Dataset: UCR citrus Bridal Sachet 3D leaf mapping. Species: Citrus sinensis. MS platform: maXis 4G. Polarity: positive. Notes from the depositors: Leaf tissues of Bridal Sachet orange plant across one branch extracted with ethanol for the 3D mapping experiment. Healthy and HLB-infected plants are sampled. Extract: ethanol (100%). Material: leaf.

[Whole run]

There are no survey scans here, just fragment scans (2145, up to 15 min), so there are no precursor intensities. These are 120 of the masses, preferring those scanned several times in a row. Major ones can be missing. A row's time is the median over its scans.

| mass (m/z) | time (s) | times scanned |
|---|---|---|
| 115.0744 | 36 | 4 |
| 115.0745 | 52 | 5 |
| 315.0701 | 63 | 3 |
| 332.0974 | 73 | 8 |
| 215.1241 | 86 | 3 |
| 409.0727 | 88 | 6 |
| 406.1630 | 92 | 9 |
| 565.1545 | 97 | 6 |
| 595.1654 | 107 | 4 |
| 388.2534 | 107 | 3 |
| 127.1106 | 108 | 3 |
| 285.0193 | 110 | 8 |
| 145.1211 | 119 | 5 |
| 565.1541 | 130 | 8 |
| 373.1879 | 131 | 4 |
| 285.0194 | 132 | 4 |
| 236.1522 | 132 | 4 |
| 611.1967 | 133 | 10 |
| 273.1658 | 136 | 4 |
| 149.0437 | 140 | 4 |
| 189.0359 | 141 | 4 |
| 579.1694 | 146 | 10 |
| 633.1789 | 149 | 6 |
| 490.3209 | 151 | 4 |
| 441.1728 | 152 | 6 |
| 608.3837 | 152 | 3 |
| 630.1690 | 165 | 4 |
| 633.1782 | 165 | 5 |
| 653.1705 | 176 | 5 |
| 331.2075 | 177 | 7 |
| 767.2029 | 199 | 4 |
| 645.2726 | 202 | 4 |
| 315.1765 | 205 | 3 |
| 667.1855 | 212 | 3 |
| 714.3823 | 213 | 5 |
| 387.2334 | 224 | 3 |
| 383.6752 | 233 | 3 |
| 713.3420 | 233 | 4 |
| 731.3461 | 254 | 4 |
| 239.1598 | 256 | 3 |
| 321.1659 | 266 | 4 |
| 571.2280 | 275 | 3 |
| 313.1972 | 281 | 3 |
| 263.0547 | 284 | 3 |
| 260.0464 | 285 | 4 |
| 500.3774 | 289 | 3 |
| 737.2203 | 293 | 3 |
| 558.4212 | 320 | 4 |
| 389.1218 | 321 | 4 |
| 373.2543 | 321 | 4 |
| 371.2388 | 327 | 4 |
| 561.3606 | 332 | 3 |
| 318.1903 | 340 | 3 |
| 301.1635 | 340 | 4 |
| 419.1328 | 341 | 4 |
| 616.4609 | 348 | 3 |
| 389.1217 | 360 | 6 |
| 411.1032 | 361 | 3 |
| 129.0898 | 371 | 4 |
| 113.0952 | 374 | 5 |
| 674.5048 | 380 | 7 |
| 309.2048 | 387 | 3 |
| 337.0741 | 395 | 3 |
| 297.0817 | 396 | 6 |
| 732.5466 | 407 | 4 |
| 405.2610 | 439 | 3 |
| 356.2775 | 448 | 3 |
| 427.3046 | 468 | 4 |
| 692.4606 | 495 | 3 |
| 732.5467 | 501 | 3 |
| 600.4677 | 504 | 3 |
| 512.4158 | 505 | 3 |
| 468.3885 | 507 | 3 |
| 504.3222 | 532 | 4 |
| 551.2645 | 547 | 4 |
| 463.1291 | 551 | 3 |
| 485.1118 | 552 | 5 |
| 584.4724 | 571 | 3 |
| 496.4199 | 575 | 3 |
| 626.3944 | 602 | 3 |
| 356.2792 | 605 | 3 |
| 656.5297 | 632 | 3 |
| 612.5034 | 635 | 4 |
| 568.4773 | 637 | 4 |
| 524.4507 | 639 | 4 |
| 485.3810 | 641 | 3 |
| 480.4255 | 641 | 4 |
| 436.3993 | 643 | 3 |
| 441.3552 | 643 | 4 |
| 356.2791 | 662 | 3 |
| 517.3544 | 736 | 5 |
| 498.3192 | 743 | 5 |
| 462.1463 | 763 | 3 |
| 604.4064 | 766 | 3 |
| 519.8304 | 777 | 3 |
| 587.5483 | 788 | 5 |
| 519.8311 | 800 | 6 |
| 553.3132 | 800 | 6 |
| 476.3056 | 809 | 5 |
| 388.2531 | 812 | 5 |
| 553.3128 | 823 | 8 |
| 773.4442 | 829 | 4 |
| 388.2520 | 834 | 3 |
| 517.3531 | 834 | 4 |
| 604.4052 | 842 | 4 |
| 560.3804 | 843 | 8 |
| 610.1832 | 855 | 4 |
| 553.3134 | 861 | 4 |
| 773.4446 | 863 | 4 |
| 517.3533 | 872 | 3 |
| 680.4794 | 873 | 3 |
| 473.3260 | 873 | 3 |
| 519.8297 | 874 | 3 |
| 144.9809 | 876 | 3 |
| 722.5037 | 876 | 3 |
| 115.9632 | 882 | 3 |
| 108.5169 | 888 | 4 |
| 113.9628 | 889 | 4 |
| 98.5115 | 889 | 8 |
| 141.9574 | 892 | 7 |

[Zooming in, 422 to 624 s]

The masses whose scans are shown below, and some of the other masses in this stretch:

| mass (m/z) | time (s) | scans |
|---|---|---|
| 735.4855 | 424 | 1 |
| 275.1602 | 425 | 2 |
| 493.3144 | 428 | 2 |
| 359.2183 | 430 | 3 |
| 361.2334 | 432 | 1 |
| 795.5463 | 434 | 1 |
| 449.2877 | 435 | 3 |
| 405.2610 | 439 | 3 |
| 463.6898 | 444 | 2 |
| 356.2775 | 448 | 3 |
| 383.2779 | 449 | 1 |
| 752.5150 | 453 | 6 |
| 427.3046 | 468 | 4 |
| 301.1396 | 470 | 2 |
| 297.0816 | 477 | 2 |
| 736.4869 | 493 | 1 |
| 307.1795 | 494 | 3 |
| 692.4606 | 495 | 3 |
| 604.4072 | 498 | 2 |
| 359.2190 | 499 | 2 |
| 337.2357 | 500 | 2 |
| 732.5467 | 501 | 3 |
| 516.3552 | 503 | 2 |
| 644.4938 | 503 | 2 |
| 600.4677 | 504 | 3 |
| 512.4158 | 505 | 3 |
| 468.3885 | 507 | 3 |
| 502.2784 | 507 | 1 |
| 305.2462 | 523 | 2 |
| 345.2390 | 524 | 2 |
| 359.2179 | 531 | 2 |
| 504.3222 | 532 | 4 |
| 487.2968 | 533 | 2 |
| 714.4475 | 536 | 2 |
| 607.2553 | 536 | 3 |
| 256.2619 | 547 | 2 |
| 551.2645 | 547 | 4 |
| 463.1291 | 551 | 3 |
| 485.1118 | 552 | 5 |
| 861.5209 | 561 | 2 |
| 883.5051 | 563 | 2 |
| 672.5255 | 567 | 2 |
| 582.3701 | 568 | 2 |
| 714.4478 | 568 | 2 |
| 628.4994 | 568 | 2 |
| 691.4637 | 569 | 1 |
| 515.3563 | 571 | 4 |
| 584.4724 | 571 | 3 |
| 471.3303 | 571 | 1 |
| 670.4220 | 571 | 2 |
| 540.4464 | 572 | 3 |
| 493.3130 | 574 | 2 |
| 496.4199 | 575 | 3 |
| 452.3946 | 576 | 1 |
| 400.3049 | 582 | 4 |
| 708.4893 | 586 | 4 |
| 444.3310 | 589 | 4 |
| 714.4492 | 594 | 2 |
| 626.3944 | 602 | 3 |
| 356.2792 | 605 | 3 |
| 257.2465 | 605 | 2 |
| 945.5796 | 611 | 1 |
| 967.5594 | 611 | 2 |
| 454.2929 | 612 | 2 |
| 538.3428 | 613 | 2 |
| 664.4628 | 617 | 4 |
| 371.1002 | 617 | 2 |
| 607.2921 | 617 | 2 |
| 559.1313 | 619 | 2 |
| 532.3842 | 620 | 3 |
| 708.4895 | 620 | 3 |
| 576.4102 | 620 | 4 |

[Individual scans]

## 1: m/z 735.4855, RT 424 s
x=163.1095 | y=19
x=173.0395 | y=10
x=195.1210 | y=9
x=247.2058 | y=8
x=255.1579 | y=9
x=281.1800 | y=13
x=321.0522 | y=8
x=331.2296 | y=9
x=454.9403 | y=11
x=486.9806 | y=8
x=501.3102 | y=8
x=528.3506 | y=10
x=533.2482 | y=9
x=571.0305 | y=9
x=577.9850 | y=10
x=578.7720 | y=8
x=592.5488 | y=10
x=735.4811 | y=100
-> Ion formula probably C38H71O13+. This ion alone may not settle the call.

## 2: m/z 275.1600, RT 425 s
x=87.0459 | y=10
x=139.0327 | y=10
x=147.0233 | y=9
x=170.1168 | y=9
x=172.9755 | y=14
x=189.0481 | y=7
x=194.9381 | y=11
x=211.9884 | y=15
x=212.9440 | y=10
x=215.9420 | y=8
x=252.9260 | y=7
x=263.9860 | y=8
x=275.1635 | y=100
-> Ion formula probably C15H24NaO3+. This ion alone may not settle the call.

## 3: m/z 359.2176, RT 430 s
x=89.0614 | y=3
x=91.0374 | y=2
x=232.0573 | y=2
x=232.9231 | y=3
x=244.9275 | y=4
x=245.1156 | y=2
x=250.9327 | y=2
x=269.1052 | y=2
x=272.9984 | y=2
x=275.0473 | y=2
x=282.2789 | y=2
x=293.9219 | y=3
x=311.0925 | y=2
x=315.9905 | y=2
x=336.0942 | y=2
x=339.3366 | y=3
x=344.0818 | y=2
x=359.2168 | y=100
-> Ion formula probably C22H31O4+. A better scan would help confirm this.

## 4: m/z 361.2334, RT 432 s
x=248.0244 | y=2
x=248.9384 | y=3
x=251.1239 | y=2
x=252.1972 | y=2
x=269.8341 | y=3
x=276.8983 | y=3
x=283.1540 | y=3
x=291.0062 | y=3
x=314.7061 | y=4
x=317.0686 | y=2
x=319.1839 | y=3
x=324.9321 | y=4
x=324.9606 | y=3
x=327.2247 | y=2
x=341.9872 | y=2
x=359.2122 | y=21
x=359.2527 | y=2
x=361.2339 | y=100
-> Ion formula probably C20H34NaO4+. A better scan would help confirm this.

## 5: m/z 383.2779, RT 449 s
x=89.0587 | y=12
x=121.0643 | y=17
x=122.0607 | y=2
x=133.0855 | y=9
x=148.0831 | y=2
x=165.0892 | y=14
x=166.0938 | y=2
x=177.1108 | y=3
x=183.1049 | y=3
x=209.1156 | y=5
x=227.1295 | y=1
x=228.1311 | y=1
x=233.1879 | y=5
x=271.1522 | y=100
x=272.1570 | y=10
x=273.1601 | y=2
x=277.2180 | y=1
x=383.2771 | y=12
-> [M+H]+ of C22H38O5; a weak lead is Triton X-45(n=4), CC(C)(C)CC(C)(C)c1ccc(OCCOCCOCCOCCO)cc1 or something close to it. Class: Benzene and substituted derivatives.
Peak assignments:
121.0643 = C8H9O+
165.0892 = C10H13O2+
209.1156 = C12H17O3+ loss of C10H22O2
233.1879 = C16H25O+ loss of C6H14O4
271.1522 = C14H23O5+ loss of C8H16
383.2771 = C22H39O5+ (precursor)
Structure candidates for C22H38O5 [M+H]+, most likely first:
Triton X-45(n=4), CC(C)(C)CC(C)(C)c1ccc(OCCOCCOCCOCCO)cc1: 0.44
CCCCCC(C)(C)c1ccc(OCCOCCOCCOCCO)cc1: 0.04
not listed: 0.52

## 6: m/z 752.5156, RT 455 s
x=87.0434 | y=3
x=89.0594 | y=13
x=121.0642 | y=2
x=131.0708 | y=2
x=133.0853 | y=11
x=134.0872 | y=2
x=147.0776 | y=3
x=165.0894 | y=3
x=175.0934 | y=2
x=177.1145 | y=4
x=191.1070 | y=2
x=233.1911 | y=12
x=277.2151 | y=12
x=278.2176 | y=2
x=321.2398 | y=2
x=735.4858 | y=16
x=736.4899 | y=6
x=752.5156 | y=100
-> Ion formula C38H74NO13+; adduct and structure open.
Peak assignments:
87.0434 = C4H7O2+
89.0594 = C4H9O2+
121.0642 = C8H9O+
131.0708 = C6H11O3+
133.0853 = C6H13O3+
165.0894 = C10H13O2+
191.1070 = C12H15O2+
233.1911 = C16H25O+
277.2151 = C18H29O2+
321.2398 = C20H33O3+
735.4858 = C38H71O13+ loss of NH3
752.5156 = C38H74NO13+ (precursor)

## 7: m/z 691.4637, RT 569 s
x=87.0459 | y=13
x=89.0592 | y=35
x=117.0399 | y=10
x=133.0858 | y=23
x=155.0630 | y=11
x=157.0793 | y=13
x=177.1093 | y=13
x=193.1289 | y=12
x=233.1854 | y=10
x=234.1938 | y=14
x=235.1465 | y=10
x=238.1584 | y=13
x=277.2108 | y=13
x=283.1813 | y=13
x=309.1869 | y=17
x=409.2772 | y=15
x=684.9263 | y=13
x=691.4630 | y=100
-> Ion formula probably C36H67O12+. A better scan would help confirm this.

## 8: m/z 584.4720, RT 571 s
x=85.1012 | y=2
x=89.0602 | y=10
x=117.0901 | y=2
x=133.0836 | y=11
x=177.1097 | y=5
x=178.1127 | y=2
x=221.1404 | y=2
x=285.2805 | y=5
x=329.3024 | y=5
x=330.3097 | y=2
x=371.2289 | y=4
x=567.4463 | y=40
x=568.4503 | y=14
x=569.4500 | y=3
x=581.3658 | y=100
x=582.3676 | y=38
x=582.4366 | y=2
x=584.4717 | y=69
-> Ion C30H66NO9+, likely [M+NH4]+ of C30H62O9; structure open. Some main peaks are unassigned, so the spectrum may be mixed.

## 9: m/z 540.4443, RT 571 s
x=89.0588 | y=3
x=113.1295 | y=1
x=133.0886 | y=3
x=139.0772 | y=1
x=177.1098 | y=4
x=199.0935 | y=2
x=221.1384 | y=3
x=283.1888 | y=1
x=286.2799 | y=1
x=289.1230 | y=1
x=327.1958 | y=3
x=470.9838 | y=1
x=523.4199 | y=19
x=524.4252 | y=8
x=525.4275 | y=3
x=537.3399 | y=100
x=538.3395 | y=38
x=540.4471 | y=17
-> Ion formula probably C28H62NO8+. Some main peaks are unassigned, so the spectrum may be mixed.

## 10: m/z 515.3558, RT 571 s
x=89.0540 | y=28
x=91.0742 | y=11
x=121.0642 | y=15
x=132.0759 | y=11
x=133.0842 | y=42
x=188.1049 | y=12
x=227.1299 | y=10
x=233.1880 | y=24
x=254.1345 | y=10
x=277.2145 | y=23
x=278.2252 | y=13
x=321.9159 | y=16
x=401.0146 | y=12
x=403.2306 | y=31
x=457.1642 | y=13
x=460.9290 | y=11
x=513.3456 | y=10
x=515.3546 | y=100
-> Ion formula probably C28H51O8+.

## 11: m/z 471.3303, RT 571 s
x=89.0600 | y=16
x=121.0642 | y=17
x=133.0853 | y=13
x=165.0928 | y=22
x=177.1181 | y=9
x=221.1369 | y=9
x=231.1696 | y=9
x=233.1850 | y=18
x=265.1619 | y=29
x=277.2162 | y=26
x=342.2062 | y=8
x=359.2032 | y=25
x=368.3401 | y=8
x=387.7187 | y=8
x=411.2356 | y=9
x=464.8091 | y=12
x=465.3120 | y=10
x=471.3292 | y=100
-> Ion formula probably C26H47O7+.

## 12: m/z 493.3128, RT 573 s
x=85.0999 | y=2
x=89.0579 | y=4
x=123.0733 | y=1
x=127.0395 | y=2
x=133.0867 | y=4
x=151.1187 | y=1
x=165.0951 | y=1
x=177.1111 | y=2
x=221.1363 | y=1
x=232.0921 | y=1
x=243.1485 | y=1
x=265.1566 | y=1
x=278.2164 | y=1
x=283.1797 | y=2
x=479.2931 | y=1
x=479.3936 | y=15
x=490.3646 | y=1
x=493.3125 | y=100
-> Ion formula C26H46NaO7+; adduct and structure open. This ion alone may not settle the call.

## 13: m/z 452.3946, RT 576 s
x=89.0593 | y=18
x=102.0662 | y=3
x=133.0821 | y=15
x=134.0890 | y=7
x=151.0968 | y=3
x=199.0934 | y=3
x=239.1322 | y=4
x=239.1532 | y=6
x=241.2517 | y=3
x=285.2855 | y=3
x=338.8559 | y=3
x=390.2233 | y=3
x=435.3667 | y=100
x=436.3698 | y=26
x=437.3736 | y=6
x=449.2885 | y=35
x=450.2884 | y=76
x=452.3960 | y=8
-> Ion formula C24H54NO6+; adduct and structure open. A better scan would help confirm this. Some main peaks are unassigned, so the spectrum may be mixed.

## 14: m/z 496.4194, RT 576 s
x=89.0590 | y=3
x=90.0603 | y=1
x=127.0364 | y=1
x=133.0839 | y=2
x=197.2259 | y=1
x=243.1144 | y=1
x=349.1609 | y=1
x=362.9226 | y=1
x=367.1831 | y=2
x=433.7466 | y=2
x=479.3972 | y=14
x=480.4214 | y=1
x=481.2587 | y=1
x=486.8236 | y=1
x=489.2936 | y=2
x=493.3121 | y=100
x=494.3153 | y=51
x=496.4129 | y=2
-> Ion formula C26H58NO7+; adduct and structure open. A better scan would help confirm this. Some main peaks are unassigned, so the spectrum may be mixed.

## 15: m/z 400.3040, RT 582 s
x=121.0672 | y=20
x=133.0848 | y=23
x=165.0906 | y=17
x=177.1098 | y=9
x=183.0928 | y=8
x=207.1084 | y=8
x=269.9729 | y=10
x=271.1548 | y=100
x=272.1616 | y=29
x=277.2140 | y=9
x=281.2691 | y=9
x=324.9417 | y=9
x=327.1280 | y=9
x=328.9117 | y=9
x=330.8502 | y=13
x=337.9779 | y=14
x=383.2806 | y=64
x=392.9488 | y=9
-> Ion formula C22H42NO5+; adduct and structure open. A better scan would help confirm this.
Peak assignments:
165.0906 = C10H13O2+
271.1548 = C14H23O5+ loss of C8H19N
383.2806 = C22H39O5+ loss of NH3

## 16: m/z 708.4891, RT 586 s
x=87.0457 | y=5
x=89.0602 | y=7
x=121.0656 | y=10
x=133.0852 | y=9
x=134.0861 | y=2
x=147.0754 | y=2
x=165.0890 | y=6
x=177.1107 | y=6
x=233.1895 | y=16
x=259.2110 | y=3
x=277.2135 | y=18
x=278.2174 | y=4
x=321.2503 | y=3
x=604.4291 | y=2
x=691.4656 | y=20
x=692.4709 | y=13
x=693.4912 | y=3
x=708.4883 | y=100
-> Ion C36H70NO12+, likely [M+NH4]+ of C36H66O12; structure open.
Peak assignments:
89.0602 = C4H9O2+
121.0656 = C8H9O+
133.0852 = C6H13O3+
165.0890 = C10H13O2+
177.1107 = C8H17O4+
233.1895 = C16H25O+
277.2135 = C18H29O2+
691.4656 = C36H67O12+ loss of NH3
708.4883 = C36H70NO12+ (precursor)
Structure candidates for C36H66O12 [M+NH4]+, most likely first:
Octoxynol-11, CC(C)(C)CC(C)(C)c1ccc(OCCOCCOCCOCCOCCOCCOCCOCCOCCOCCOCCO)cc1: 0.51
CCCCCCCCc1ccc(OCCOCCOCCOCCOCCOCCOCCOCCOCCOCCOCCO)cc1: 0.11
not listed: 0.38

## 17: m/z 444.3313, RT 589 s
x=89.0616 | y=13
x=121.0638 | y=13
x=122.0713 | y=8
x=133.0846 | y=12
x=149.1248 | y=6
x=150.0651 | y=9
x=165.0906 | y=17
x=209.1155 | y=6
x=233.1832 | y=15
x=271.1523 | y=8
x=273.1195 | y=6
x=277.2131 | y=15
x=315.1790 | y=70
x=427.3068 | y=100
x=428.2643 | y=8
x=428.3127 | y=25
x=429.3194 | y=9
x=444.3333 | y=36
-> Ion C24H46NO6+, likely [M+NH4]+ of C24H42O6; structure open. Class: Benzene and substituted derivatives.
Peak assignments:
121.0638 = C8H9O+
165.0906 = C10H13O2+
209.1155 = C12H17O3+
271.1523 = C14H23O5+ loss of C10H23NO
315.1790 = C16H27O6+ loss of C8H19N
427.3068 = C24H43O6+ loss of NH3
444.3333 = C24H46NO6+ (precursor)
Structure candidates for C24H42O6 [M+NH4]+, most likely first:
CC(C)(C)CC(C)(C)c1ccc(OCCOCCOCCOCCOCCO)cc1: 0.63
not listed: 0.37

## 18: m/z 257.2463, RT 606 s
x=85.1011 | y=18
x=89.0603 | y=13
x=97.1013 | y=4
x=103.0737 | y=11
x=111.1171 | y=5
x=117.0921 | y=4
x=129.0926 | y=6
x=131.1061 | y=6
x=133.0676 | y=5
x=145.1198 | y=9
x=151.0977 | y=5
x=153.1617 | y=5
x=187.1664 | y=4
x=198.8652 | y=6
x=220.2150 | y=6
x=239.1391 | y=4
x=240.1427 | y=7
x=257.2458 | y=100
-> Ion C16H33O2+, likely [M+H]+ of C16H32O2; structure open.
Peak assignments:
85.1011 = C6H13+ loss of C10H20O2
97.1013 = C7H13+ loss of C9H20O2
103.0737 = C5H11O2+ loss of C11H22
111.1171 = C8H15+ loss of C8H18O2
117.0921 = C6H13O2+ loss of C10H20
131.1061 = C7H15O2+ loss of C9H18
153.1617 = C11H21+ loss of C5H12O2
257.2458 = C16H33O2+ (precursor)
Structure candidates for C16H32O2 [M+H]+, most likely first:
Methyl pentadecanoate, CCCCCCCCCCCCCCC(=O)OC: 0.08
Ethyl myristate, CCCCCCCCCCCCCC(=O)OCC: 0.04
Palmitic acid, CCCCCCCCCCCCCCCC(=O)O: 0.04
not listed: 0.84

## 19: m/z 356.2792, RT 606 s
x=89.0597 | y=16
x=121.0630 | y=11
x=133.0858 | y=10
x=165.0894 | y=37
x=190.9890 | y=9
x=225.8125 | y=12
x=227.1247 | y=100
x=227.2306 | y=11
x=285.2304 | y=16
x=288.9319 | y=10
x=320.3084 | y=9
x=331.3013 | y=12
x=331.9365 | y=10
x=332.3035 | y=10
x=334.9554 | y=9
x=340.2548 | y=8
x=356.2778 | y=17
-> Ion formula C20H38NO4+; adduct and structure open.
Peak assignments:
121.0630 = C8H9O+
165.0894 = C10H13O2+
227.1247 = C12H19O4+ loss of C8H19N
356.2778 = C20H38NO4+ (precursor)

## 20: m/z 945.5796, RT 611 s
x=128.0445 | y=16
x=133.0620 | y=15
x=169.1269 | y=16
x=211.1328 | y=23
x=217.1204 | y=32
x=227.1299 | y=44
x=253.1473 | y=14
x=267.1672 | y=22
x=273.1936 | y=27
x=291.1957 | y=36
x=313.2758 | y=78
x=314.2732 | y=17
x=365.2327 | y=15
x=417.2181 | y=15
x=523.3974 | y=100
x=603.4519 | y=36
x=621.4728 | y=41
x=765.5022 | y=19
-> Mass differences fit C12H20O10 to 621.4728.

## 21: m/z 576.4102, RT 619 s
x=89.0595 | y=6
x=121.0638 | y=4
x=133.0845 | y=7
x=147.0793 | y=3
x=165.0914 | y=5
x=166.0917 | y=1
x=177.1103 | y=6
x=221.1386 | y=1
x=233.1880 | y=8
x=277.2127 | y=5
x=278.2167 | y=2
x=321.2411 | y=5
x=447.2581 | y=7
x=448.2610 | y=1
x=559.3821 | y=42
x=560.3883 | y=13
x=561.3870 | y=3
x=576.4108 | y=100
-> [M+NH4]+ of C30H54O9, probably Anapoe-X-114, CC(C)(C)CC(C)(C)c1ccc(OCCOCCOCCOCCOCCOCCOCCOCCO)cc1. Class: Benzene and substituted derivatives.
Peak assignments:
89.0595 = C4H9O2+
121.0638 = C8H9O+
133.0845 = C6H13O3+
147.0793 = C10H11O+
165.0914 = C10H13O2+
177.1103 = C8H17O4+
233.1880 = C16H25O+
277.2127 = C18H29O2+
447.2581 = C22H39O9+ loss of C8H19N
559.3821 = C30H55O9+ loss of NH3
576.4108 = C30H58NO9+ (precursor)
Structure candidates for C30H54O9 [M+NH4]+, most likely first:
Anapoe-X-114, CC(C)(C)CC(C)(C)c1ccc(OCCOCCOCCOCCOCCOCCOCCOCCO)cc1: 0.74
CCCCCCCCc1ccc(OCCOCCOCCOCCOCCOCCOCCOCCO)cc1: 0.04
not listed: 0.22

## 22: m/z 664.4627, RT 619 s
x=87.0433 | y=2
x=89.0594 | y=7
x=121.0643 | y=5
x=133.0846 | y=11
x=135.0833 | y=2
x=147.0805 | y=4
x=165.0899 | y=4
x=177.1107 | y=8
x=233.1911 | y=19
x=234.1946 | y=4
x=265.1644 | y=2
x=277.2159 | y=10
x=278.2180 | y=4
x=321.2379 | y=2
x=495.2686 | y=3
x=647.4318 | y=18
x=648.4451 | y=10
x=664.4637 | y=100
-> [M+NH4]+ of C34H62O11; best candidate, uncertain: Oxtoxynol-10, CC(C)(C)CC(C)(C)c1ccc(OCCOCCOCCOCCOCCOCCOCCOCCOCCOCCO)cc1. Class: Benzene and substituted derivatives.
Peak assignments:
87.0433 = C4H7O2+
89.0594 = C4H9O2+
121.0643 = C8H9O+
133.0846 = C6H13O3+
147.0805 = C10H11O+
165.0899 = C10H13O2+
177.1107 = C8H17O4+
233.1911 = C16H25O+
265.1644 = C12H25O6+
277.2159 = C18H29O2+
647.4318 = C34H63O11+ loss of NH3
664.4637 = C34H66NO11+ (precursor)
Structure candidates for C34H62O11 [M+NH4]+, most likely first:
Oxtoxynol-10, CC(C)(C)CC(C)(C)c1ccc(OCCOCCOCCOCCOCCOCCOCCOCCOCCOCCO)cc1: 0.58
CCCCCCCCc1ccc(OCCOCCOCCOCCOCCOCCOCCOCCOCCOCCO)cc1: 0.10
CCCCCC(C)(C)c1ccc(OCCOCCOCCOCCOCCOCCOCCOCCOCCOCCO)cc1: 0.04
not listed: 0.28

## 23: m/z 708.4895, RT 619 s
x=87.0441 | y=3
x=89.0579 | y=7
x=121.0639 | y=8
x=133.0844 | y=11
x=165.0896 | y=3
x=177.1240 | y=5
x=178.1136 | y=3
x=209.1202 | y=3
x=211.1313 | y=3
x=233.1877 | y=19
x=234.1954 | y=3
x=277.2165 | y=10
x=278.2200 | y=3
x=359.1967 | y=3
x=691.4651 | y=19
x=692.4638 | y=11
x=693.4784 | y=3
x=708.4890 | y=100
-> Ion C36H70NO12+, likely [M+NH4]+ of C36H66O12; structure open.
Peak assignments:
87.0441 = C4H7O2+
89.0579 = C4H9O2+
121.0639 = C8H9O+
133.0844 = C6H13O3+
165.0896 = C10H13O2+
211.1313 = C12H19O3+
233.1877 = C16H25O+
277.2165 = C18H29O2+
359.1967 = C25H27O2+
691.4651 = C36H67O12+ loss of NH3
708.4890 = C36H70NO12+ (precursor)
Structure candidates for C36H66O12 [M+NH4]+, most likely first:
Octoxynol-11, CC(C)(C)CC(C)(C)c1ccc(OCCOCCOCCOCCOCCOCCOCCOCCOCCOCCOCCO)cc1: 0.51
CCCCCCCCc1ccc(OCCOCCOCCOCCOCCOCCOCCOCCOCCOCCOCCO)cc1: 0.11
not listed: 0.38

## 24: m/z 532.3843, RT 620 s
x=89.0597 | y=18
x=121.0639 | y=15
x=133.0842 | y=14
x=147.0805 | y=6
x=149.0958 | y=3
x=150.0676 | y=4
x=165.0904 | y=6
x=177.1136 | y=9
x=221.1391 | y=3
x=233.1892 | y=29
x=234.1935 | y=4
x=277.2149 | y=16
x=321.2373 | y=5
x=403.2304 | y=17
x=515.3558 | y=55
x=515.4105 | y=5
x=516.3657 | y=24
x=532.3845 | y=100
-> [M+NH4]+ of C28H50O8, probably CC(C)(C)CC(C)(C)c1ccc(OCCOCCOCCOCCOCCOCCOCCO)cc1. Class: Benzene and substituted derivatives.
Peak assignments:
121.0639 = C8H9O+
147.0805 = C10H11O+
149.0958 = C10H13O+
165.0904 = C10H13O2+
233.1892 = C16H25O+
277.2149 = C18H29O2+
403.2304 = C20H35O8+ loss of C8H19N
515.3558 = C28H51O8+ loss of NH3
532.3845 = C28H54NO8+ (precursor)
Structure candidates for C28H50O8 [M+NH4]+, most likely first:
CC(C)(C)CC(C)(C)c1ccc(OCCOCCOCCOCCOCCOCCOCCO)cc1: 0.75
CCCCCC(C)(C)c1ccc(OCCOCCOCCOCCOCCOCCOCCO)cc1: 0.04
not listed: 0.21

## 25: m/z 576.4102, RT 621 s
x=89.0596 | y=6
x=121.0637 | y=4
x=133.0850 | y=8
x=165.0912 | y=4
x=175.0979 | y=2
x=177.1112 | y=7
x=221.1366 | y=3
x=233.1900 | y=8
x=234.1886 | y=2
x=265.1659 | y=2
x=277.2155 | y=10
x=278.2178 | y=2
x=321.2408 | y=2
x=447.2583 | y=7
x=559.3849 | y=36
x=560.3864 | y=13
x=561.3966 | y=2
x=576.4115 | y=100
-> [M+NH4]+ of C30H54O9, probably Anapoe-X-114, CC(C)(C)CC(C)(C)c1ccc(OCCOCCOCCOCCOCCOCCOCCOCCO)cc1. Class: Benzene and substituted derivatives.
Peak assignments:
89.0596 = C4H9O2+
121.0637 = C8H9O+
133.0850 = C6H13O3+
165.0912 = C10H13O2+
177.1112 = C8H17O4+
221.1366 = C10H21O5+
233.1900 = C16H25O+
277.2155 = C18H29O2+
447.2583 = C22H39O9+ loss of C8H19N
559.3849 = C30H55O9+ loss of NH3
576.4115 = C30H58NO9+ (precursor)
Structure candidates for C30H54O9 [M+NH4]+, most likely first:
Anapoe-X-114, CC(C)(C)CC(C)(C)c1ccc(OCCOCCOCCOCCOCCOCCOCCOCCO)cc1: 0.74
CCCCCCCCc1ccc(OCCOCCOCCOCCOCCOCCOCCOCCO)cc1: 0.04
not listed: 0.22

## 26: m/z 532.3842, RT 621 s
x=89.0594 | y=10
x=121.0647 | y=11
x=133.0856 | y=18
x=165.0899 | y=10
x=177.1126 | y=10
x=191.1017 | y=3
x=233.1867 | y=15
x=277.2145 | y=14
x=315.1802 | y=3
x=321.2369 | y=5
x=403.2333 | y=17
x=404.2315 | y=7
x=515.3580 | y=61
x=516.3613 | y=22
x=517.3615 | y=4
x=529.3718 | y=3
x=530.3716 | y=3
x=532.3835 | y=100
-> [M+NH4]+ of C28H50O8, probably CC(C)(C)CC(C)(C)c1ccc(OCCOCCOCCOCCOCCOCCOCCO)cc1. Class: Benzene and substituted derivatives.
Peak assignments:
121.0647 = C8H9O+
165.0899 = C10H13O2+
277.2145 = C18H29O2+
315.1802 = C16H27O6+
403.2333 = C20H35O8+ loss of C8H19N
515.3580 = C28H51O8+ loss of NH3
532.3835 = C28H54NO8+ (precursor)
Structure candidates for C28H50O8 [M+NH4]+, most likely first:
CC(C)(C)CC(C)(C)c1ccc(OCCOCCOCCOCCOCCOCCOCCO)cc1: 0.75
CCCCCC(C)(C)c1ccc(OCCOCCOCCOCCOCCOCCOCCO)cc1: 0.04
not listed: 0.21

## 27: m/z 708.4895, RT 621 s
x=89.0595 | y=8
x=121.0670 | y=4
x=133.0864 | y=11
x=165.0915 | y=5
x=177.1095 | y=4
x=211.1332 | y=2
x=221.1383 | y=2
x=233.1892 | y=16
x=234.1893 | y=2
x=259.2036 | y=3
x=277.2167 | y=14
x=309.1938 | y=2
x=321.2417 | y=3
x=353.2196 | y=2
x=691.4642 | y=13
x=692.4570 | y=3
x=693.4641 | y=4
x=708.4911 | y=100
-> Ion formula C36H70NO12+; adduct and structure open.
Peak assignments:
89.0595 = C4H9O2+
133.0864 = C6H13O3+
165.0915 = C10H13O2+
211.1332 = C12H19O3+
221.1383 = C10H21O5+
233.1892 = C16H25O+
259.2036 = C18H27O+
277.2167 = C18H29O2+
321.2417 = C20H33O3+
691.4642 = C36H67O12+ loss of NH3
692.4570 = C35H66NO12+ loss of CH4
708.4911 = C36H70NO12+ (precursor)

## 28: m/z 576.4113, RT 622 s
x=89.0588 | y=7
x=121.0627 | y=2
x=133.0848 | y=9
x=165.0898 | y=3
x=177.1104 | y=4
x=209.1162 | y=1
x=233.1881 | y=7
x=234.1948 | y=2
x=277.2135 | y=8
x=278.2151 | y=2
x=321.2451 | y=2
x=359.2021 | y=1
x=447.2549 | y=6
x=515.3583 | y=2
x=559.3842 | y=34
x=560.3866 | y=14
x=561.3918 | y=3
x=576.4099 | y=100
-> [M+NH4]+ of C30H54O9, probably Anapoe-X-114, CC(C)(C)CC(C)(C)c1ccc(OCCOCCOCCOCCOCCOCCOCCOCCO)cc1. Class: Benzene and substituted derivatives.
Peak assignments:
89.0588 = C4H9O2+
133.0848 = C6H13O3+
165.0898 = C10H13O2+
177.1104 = C8H17O4+
209.1162 = C12H17O3+
233.1881 = C16H25O+
277.2135 = C18H29O2+
447.2549 = C22H39O9+ loss of C8H19N
515.3583 = C28H51O8+ loss of C2H7NO
559.3842 = C30H55O9+ loss of NH3
576.4099 = C30H58NO9+ (precursor)
Structure candidates for C30H54O9 [M+NH4]+, most likely first:
Anapoe-X-114, CC(C)(C)CC(C)(C)c1ccc(OCCOCCOCCOCCOCCOCCOCCOCCO)cc1: 0.74
CCCCCCCCc1ccc(OCCOCCOCCOCCOCCOCCOCCOCCO)cc1: 0.04
not listed: 0.22

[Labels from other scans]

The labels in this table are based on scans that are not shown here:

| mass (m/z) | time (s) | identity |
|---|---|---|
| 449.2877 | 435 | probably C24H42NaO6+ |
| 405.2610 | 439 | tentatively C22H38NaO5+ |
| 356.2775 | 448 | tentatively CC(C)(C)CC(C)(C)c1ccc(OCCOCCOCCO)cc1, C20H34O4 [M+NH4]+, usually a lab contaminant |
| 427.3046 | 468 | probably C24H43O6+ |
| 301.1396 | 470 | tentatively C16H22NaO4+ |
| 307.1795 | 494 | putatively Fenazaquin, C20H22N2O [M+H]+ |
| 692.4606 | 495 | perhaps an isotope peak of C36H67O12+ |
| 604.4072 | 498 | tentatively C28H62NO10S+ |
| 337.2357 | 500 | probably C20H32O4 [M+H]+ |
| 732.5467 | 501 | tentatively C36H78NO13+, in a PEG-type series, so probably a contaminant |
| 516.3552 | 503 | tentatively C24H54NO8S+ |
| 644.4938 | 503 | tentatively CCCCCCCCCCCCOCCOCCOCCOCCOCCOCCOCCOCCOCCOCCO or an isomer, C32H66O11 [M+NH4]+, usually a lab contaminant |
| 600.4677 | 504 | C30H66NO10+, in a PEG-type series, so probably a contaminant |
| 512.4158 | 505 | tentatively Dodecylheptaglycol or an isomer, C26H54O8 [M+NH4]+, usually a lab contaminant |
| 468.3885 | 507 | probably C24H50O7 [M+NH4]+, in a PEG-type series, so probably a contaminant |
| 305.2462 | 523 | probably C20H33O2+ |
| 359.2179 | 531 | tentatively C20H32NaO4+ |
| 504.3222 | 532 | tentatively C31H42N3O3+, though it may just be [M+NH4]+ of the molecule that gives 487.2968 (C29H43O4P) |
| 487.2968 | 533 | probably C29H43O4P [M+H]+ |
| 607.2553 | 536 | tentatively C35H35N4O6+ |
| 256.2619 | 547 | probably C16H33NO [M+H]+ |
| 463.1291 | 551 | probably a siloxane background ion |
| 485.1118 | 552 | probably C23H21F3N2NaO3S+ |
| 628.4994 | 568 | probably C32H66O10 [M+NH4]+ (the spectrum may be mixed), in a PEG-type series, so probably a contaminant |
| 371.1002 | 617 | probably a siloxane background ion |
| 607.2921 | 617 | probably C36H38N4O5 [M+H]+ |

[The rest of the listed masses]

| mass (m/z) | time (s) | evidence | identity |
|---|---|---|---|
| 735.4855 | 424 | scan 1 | tentatively C38H71O13+ |
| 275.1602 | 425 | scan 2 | tentatively C15H24NaO3+ |
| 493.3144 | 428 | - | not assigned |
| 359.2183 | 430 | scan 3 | tentatively C22H31O4+ |
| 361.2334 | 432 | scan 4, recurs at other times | tentatively C20H34NaO4+ (perhaps background, or a peak's tail) |
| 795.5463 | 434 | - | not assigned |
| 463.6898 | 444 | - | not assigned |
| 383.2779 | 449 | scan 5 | tentatively Triton X-45(n=4) or an isomer, C22H38O5 [M+H]+, usually a lab contaminant |
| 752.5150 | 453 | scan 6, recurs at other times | C38H74NO13+ (perhaps background, or a peak's tail) |
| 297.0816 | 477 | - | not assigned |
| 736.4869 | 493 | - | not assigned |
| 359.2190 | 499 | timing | probably [M+Na]+ of the molecule that gives 337.2357 (C20H32O4) |
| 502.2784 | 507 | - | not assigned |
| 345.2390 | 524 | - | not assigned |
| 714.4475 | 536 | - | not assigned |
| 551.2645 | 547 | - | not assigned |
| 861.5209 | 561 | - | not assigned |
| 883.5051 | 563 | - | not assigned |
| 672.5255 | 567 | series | likely an ethoxylated polymer, in a series with steps of C2H4O |
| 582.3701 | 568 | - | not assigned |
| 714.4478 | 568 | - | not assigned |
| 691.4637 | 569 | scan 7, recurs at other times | tentatively C36H67O12+ (perhaps background, or a peak's tail) |
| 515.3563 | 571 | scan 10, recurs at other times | tentatively C28H51O8+ (perhaps background, or a peak's tail) |
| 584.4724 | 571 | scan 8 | probably C30H62O9 [M+NH4]+ (the spectrum may be mixed), in a PEG-type series, so probably a contaminant |
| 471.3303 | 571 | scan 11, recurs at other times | tentatively C26H47O7+ (perhaps background, or a peak's tail) |
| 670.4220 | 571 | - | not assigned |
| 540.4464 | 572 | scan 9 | tentatively C28H62NO8+ (the spectrum may be mixed), in a PEG-type series, so probably a contaminant |
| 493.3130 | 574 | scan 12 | probably C26H46NaO7+ |
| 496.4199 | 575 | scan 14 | probably C26H58NO7+ (the spectrum may be mixed), in a PEG-type series, so probably a contaminant |
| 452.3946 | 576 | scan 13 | probably C24H54NO6+ (the spectrum may be mixed), in a PEG-type series, so probably a contaminant |
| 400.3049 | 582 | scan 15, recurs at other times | probably C22H42NO5+ (perhaps background, or a peak's tail) |
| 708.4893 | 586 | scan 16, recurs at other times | probably C36H66O12 [M+NH4]+ (perhaps background, or a peak's tail) |
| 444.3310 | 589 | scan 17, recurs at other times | probably C24H42O6 [M+NH4]+ (perhaps background, or a peak's tail) |
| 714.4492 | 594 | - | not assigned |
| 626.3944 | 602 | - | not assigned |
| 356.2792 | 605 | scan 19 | C20H38NO4+ |
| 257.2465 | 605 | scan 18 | probably C16H32O2 [M+H]+ |
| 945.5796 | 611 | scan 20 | not assigned |
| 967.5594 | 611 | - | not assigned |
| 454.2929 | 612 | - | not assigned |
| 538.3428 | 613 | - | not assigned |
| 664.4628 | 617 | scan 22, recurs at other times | tentatively Oxtoxynol-10, C34H62O11 [M+NH4]+, usually a lab contaminant (perhaps background, or a peak's tail) |
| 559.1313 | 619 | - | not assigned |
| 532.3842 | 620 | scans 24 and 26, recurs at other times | likely CC(C)(C)CC(C)(C)c1ccc(OCCOCCOCCOCCOCCOCCOCCO)cc1, C28H50O8 [M+NH4]+, usually a lab contaminant (perhaps background, or a peak's tail) |
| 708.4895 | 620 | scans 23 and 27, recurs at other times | probably C36H66O12 [M+NH4]+ (perhaps background, or a peak's tail) |
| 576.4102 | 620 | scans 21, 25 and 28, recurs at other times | likely Anapoe-X-114, C30H54O9 [M+NH4]+, usually a lab contaminant (perhaps background, or a peak's tail) |

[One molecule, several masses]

- At 500 s, 2 masses probably come from one molecule, C20H32O4: 337.2357 [M+H]+ and 359.2190 [M+Na]+.